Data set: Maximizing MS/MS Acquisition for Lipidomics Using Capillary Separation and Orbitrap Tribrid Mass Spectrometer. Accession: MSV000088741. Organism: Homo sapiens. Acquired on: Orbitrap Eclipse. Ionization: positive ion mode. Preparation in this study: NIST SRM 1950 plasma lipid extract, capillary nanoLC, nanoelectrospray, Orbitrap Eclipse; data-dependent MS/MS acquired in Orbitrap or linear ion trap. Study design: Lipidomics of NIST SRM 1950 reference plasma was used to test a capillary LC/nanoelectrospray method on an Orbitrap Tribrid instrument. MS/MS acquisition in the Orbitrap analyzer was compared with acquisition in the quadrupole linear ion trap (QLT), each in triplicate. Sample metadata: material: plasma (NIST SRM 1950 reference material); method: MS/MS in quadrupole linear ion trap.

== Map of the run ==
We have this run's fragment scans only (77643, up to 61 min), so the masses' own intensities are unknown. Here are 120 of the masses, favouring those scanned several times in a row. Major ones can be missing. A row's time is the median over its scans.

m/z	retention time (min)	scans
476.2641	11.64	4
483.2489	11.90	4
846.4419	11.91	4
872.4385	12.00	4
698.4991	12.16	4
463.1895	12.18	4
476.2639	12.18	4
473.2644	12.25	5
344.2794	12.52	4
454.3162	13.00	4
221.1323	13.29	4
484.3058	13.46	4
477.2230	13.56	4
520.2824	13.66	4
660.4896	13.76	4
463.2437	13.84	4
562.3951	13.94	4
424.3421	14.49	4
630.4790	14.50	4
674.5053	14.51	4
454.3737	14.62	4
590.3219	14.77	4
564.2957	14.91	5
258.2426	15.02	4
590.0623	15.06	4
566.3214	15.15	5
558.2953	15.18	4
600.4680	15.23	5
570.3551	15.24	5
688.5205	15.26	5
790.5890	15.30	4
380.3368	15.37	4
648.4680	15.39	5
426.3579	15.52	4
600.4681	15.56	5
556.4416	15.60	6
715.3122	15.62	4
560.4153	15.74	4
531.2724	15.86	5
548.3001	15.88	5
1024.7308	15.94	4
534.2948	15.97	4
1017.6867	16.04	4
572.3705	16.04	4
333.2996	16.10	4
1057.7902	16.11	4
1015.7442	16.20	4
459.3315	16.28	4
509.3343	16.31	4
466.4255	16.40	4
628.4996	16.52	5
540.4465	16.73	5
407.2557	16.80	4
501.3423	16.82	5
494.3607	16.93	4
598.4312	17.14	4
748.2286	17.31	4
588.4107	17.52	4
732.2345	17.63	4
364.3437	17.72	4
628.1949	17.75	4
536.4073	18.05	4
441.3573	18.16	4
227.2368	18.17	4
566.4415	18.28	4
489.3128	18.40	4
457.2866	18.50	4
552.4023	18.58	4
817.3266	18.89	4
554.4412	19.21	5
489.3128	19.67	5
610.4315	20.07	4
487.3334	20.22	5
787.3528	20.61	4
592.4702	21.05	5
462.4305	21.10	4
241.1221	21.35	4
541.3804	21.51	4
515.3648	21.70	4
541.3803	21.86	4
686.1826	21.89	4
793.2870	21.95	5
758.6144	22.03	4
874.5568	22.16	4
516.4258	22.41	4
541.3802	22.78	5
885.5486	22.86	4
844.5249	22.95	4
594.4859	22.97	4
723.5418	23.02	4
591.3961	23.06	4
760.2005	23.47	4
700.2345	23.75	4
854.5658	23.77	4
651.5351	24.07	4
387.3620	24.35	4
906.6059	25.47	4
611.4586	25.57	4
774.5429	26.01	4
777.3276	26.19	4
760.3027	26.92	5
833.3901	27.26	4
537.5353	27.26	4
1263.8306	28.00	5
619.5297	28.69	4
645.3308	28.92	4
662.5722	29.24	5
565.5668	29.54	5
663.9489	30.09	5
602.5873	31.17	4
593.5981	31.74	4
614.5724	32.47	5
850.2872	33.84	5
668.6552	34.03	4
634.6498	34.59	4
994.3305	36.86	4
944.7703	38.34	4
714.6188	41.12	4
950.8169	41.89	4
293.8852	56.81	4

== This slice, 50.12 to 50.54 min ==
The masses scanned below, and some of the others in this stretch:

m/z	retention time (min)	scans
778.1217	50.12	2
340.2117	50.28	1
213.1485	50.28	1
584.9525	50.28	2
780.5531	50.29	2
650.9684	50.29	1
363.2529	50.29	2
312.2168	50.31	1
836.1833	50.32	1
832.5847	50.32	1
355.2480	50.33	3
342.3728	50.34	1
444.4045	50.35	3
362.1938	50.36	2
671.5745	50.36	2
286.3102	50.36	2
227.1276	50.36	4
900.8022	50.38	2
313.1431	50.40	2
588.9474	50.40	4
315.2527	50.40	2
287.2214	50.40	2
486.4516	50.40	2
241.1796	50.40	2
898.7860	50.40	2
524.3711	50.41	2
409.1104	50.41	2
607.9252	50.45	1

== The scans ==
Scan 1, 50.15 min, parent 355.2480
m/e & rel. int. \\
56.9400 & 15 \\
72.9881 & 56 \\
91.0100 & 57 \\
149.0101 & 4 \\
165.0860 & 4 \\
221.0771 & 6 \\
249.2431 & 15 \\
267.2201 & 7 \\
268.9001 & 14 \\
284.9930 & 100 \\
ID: Reads as siloxane background ion. This scan alone may not settle the call. Estimated probability 0.93.

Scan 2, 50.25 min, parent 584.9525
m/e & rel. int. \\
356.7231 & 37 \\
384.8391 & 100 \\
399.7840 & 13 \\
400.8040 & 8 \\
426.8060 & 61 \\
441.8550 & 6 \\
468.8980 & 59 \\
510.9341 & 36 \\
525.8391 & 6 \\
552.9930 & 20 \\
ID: Reads as inorganic or metal-containing ion. Estimated probability 0.65.

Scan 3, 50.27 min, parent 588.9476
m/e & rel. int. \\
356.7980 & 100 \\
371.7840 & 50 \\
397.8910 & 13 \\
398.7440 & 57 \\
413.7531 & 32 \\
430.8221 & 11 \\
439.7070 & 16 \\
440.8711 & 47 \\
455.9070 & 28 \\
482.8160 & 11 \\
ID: Reads as inorganic or metal-containing ion. Estimated probability 0.65.

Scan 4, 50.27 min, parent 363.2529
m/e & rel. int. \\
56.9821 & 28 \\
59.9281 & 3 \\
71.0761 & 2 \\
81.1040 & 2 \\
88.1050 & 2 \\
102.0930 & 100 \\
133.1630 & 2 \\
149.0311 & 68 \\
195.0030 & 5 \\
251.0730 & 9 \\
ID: Composition C22H35O4+; not identified further. This scan alone may not settle the call. Some main peaks are unassigned, so the spectrum may be mixed.

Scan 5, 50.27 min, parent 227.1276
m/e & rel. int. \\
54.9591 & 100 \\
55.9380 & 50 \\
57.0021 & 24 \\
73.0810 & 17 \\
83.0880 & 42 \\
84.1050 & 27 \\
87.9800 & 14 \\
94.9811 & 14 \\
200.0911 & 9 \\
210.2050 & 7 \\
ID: Composition C12H19O4+; not identified further. This scan alone may not settle the call. Some main peaks are unassigned, so the spectrum may be mixed.

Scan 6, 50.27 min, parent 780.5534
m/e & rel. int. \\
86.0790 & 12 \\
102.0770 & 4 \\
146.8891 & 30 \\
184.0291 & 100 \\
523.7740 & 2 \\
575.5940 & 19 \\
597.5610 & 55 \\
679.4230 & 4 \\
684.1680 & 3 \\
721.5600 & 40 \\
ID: Best ion formula, uncertain: C44H79NO8P+.

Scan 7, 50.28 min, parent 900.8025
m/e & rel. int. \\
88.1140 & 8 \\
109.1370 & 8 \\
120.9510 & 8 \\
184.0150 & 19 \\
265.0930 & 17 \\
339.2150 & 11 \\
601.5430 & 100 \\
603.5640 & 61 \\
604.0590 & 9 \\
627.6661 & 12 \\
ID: Composition C57H106NO6+; not identified further. Estimated probability 0.92. Likely class: Glycerolipids.
Annotated peaks:
  265.0930 C13H15NO5+•
  339.2150 C19H31O5+
  601.5430 C39H71NO3+•

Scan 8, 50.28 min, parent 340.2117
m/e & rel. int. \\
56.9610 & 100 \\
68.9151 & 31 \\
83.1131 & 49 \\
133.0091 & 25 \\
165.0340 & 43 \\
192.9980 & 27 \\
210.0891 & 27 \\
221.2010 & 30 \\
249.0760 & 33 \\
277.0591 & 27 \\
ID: Best ion formula, uncertain: C18H30NO5+.

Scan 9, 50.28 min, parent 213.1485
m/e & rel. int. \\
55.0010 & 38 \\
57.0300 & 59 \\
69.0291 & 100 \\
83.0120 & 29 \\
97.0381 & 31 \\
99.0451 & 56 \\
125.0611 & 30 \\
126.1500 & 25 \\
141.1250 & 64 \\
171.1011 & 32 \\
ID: Best ion formula, uncertain: C12H21O3+. Some main peaks are unassigned, so the spectrum may be mixed.

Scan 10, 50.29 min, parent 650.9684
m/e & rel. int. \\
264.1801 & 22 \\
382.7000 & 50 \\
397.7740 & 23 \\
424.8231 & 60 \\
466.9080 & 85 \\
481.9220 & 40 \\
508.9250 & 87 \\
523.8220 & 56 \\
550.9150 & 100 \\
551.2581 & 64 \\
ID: Reads as inorganic or metal-containing ion. Estimated probability 0.65.

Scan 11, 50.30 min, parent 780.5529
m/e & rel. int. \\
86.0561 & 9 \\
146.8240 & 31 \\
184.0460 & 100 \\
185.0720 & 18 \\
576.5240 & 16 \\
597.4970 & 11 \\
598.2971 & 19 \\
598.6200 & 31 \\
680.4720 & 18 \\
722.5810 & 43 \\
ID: Best ion formula, uncertain: C42H80NNaO8P+. Another ion of the same compound would help confirm this.

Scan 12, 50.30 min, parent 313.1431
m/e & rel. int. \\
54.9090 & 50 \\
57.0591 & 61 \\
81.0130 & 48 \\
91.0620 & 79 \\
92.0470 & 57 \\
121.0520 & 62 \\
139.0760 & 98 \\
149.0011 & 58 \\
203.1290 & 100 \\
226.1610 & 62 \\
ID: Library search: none. No formula scored well.

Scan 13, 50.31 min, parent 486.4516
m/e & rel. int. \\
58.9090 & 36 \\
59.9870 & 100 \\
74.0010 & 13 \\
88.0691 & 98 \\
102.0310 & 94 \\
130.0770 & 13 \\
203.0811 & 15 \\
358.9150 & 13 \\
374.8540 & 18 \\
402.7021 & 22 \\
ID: Best ion formula, uncertain: C29H60NO4+. Some main peaks are unassigned, so the spectrum may be mixed.

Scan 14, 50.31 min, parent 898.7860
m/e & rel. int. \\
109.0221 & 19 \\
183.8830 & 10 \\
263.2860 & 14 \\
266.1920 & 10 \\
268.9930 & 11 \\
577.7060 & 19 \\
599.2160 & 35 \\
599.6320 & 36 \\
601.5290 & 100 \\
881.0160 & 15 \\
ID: Composition C57H104NO6+; not identified further.

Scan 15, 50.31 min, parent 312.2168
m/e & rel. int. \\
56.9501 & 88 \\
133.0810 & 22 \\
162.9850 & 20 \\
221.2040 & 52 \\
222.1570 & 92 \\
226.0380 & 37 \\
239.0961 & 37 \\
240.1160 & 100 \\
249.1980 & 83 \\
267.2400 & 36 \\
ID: Best ion formula, uncertain: C17H30NO4+. Some main peaks are unassigned, so the spectrum may be mixed.

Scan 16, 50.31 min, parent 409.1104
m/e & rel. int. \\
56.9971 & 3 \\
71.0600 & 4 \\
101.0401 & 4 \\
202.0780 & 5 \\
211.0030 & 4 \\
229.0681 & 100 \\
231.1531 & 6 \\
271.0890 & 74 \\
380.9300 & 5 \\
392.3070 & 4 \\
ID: Best ion formula, uncertain: C17H22NaO10+. Estimated probability 0.54.
Annotated peaks:
  229.0681 C8H14NaO6+

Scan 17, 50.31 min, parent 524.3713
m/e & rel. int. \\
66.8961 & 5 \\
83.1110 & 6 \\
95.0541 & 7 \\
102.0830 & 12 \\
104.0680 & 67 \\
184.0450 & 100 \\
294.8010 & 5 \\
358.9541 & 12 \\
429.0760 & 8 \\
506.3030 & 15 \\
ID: Best ion formula, uncertain: C26H55NO7P+.

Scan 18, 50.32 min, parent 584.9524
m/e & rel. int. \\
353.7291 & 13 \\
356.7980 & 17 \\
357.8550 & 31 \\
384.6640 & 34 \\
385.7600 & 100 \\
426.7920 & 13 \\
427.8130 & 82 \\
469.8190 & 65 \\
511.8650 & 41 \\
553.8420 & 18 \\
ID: Reads as inorganic or metal-containing ion. Estimated probability 0.65.

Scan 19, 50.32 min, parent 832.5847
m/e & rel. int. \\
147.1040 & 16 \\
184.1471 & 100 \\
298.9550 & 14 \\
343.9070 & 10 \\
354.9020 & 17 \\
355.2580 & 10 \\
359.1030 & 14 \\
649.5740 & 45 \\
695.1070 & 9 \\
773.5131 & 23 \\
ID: Composition C46H84NNaO8P+; not identified further. Another ion of the same compound would help confirm this.

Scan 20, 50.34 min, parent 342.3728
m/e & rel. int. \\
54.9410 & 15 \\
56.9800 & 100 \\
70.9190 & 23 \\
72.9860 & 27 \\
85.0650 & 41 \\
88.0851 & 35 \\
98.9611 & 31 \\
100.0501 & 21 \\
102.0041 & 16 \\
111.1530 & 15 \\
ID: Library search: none. No formula scored well.

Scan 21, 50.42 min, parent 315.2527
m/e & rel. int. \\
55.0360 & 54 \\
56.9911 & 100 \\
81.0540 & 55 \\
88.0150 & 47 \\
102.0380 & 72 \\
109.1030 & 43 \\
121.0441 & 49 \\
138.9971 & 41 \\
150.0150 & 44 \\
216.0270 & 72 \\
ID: Best ion formula, uncertain: C18H35O4+. This scan alone may not settle the call. Some main peaks are unassigned, so the spectrum may be mixed.

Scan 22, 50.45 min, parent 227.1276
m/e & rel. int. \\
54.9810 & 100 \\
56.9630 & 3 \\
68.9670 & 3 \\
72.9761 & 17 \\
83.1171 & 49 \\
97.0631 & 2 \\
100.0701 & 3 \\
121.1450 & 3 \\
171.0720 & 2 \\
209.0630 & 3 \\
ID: Composition C12H19O4+; not identified further. This scan alone may not settle the call. Some main peaks are unassigned, so the spectrum may be mixed.

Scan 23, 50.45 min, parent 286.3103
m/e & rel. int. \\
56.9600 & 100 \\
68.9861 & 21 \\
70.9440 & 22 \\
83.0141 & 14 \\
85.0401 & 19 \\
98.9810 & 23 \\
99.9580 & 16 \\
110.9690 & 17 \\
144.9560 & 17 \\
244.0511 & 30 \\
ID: Best ion formula, uncertain: C18H40NO+. Some main peaks are unassigned, so the spectrum may be mixed.

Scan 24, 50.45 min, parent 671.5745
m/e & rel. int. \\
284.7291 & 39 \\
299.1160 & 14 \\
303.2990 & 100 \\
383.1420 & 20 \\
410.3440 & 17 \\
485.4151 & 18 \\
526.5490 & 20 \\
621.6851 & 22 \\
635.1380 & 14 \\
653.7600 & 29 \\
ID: Best ion formula, uncertain: C45H76NaO2+. Another ion of the same compound would help confirm this.

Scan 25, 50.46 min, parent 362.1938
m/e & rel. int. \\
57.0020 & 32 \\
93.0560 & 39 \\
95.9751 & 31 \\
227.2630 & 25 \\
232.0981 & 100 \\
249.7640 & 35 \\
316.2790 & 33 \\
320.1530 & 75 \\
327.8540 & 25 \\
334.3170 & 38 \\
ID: Best ion formula, uncertain: C18H29NNaO5+. Another ion of the same compound would help confirm this.

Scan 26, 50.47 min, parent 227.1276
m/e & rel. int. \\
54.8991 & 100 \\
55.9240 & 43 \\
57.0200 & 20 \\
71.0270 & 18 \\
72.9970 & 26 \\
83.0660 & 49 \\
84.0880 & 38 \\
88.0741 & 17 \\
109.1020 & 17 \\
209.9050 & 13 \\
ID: Composition C12H19O4+; not identified further. This scan alone may not settle the call. Some main peaks are unassigned, so the spectrum may be mixed.

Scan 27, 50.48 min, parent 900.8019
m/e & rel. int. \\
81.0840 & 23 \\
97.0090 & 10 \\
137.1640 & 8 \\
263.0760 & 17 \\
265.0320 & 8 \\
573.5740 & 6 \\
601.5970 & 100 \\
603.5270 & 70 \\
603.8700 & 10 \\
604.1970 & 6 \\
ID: Composition C57H106NO6+; not identified further.

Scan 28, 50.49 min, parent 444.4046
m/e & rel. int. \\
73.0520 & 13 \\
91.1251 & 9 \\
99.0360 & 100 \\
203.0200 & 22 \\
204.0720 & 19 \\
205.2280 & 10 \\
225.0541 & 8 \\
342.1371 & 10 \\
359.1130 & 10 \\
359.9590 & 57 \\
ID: Best ion formula, uncertain: C26H54NO4+. Some main peaks are unassigned, so the spectrum may be mixed.

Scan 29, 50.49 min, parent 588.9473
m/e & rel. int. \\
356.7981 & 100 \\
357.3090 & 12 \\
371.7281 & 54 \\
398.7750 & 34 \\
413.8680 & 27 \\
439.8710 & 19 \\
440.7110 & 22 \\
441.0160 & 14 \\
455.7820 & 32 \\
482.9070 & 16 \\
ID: Reads as inorganic or metal-containing ion. Estimated probability 0.65.

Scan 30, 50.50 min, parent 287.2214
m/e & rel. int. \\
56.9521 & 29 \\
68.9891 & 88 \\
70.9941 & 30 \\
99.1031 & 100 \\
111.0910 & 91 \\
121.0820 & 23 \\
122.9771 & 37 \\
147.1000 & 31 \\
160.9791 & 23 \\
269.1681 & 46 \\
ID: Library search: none. No formula scored well.

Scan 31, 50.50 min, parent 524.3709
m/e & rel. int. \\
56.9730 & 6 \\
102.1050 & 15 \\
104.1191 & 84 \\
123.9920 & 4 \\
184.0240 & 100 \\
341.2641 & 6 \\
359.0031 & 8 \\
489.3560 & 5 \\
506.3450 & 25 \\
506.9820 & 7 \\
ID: Best ion formula, uncertain: C26H55NO7P+.

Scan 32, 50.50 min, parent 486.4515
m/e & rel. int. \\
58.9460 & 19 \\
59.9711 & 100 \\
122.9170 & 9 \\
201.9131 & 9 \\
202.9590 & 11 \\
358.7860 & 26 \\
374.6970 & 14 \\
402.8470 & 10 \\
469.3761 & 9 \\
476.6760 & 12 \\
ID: Best ion formula, uncertain: C29H60NO4+. Some main peaks are unassigned, so the spectrum may be mixed.

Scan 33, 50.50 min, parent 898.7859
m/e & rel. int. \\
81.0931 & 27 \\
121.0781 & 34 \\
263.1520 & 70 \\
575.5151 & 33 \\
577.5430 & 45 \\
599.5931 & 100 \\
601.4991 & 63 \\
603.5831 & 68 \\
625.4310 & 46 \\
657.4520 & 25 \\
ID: Composition C57H104NO6+; not identified further. Some main peaks are unassigned, so the spectrum may be mixed.

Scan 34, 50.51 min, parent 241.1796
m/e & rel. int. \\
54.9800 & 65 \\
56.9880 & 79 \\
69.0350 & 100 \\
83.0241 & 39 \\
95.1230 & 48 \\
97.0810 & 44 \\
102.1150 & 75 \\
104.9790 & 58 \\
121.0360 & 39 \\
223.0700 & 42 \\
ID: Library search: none. No formula scored well.

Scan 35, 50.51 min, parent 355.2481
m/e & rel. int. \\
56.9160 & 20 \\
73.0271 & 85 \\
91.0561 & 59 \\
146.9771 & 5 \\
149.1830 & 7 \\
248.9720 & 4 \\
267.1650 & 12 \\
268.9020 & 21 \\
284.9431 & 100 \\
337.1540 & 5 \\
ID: Reads as siloxane background ion. This scan alone may not settle the call. Estimated probability 0.93.

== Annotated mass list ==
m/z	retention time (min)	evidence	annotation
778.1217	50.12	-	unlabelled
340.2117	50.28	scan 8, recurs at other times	tentatively C18H30NO5+ (perhaps background, or a peak's tail)
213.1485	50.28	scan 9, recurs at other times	tentatively C12H21O3+ (the spectrum may be mixed) (perhaps background, or a peak's tail)
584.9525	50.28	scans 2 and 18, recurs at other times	probably an inorganic or metal-containing ion (perhaps background, or a peak's tail)
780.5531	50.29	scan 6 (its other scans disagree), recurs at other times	tentatively C44H79NO8P+ (perhaps background, or a peak's tail)
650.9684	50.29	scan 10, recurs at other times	probably an inorganic or metal-containing ion (perhaps background, or a peak's tail)
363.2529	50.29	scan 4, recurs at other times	probably C22H35O4+ (the spectrum may be mixed) (perhaps background, or a peak's tail)
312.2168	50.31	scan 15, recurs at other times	tentatively C17H30NO4+ (the spectrum may be mixed) (perhaps background, or a peak's tail)
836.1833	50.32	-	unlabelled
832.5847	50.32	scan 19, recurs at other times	probably C46H84NNaO8P+ (perhaps background, or a peak's tail)
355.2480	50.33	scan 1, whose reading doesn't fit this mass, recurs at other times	unlabelled (perhaps background, or a peak's tail)
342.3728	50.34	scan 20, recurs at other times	unlabelled (perhaps background, or a peak's tail)
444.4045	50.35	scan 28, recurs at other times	tentatively C26H54NO4+ (the spectrum may be mixed) (perhaps background, or a peak's tail)
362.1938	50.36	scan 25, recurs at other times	tentatively C18H29NNaO5+ (perhaps background, or a peak's tail)
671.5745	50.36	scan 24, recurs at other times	tentatively C45H76NaO2+ (perhaps background, or a peak's tail)
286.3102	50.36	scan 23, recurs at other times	tentatively C18H40NO+ (the spectrum may be mixed) (perhaps background, or a peak's tail)
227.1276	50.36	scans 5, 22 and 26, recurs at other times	probably C12H19O4+ (the spectrum may be mixed) (perhaps background, or a peak's tail)
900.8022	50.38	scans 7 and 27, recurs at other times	C57H106NO6+ (perhaps background, or a peak's tail)
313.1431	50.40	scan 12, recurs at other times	unlabelled (perhaps background, or a peak's tail)
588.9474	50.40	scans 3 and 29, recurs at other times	probably an inorganic or metal-containing ion (perhaps background, or a peak's tail)
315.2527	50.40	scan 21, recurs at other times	tentatively C18H35O4+ (the spectrum may be mixed) (perhaps background, or a peak's tail)
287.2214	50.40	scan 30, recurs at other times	unlabelled (perhaps background, or a peak's tail)
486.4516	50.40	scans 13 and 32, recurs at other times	tentatively C29H60NO4+ (the spectrum may be mixed) (perhaps background, or a peak's tail)
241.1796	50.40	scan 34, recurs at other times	unlabelled (perhaps background, or a peak's tail)
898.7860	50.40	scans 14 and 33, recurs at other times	probably C57H104NO6+ (perhaps background, or a peak's tail)
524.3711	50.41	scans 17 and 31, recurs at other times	tentatively C26H55NO7P+ (perhaps background, or a peak's tail)
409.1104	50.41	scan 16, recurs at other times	tentatively C17H22NaO10+ (perhaps background, or a peak's tail)
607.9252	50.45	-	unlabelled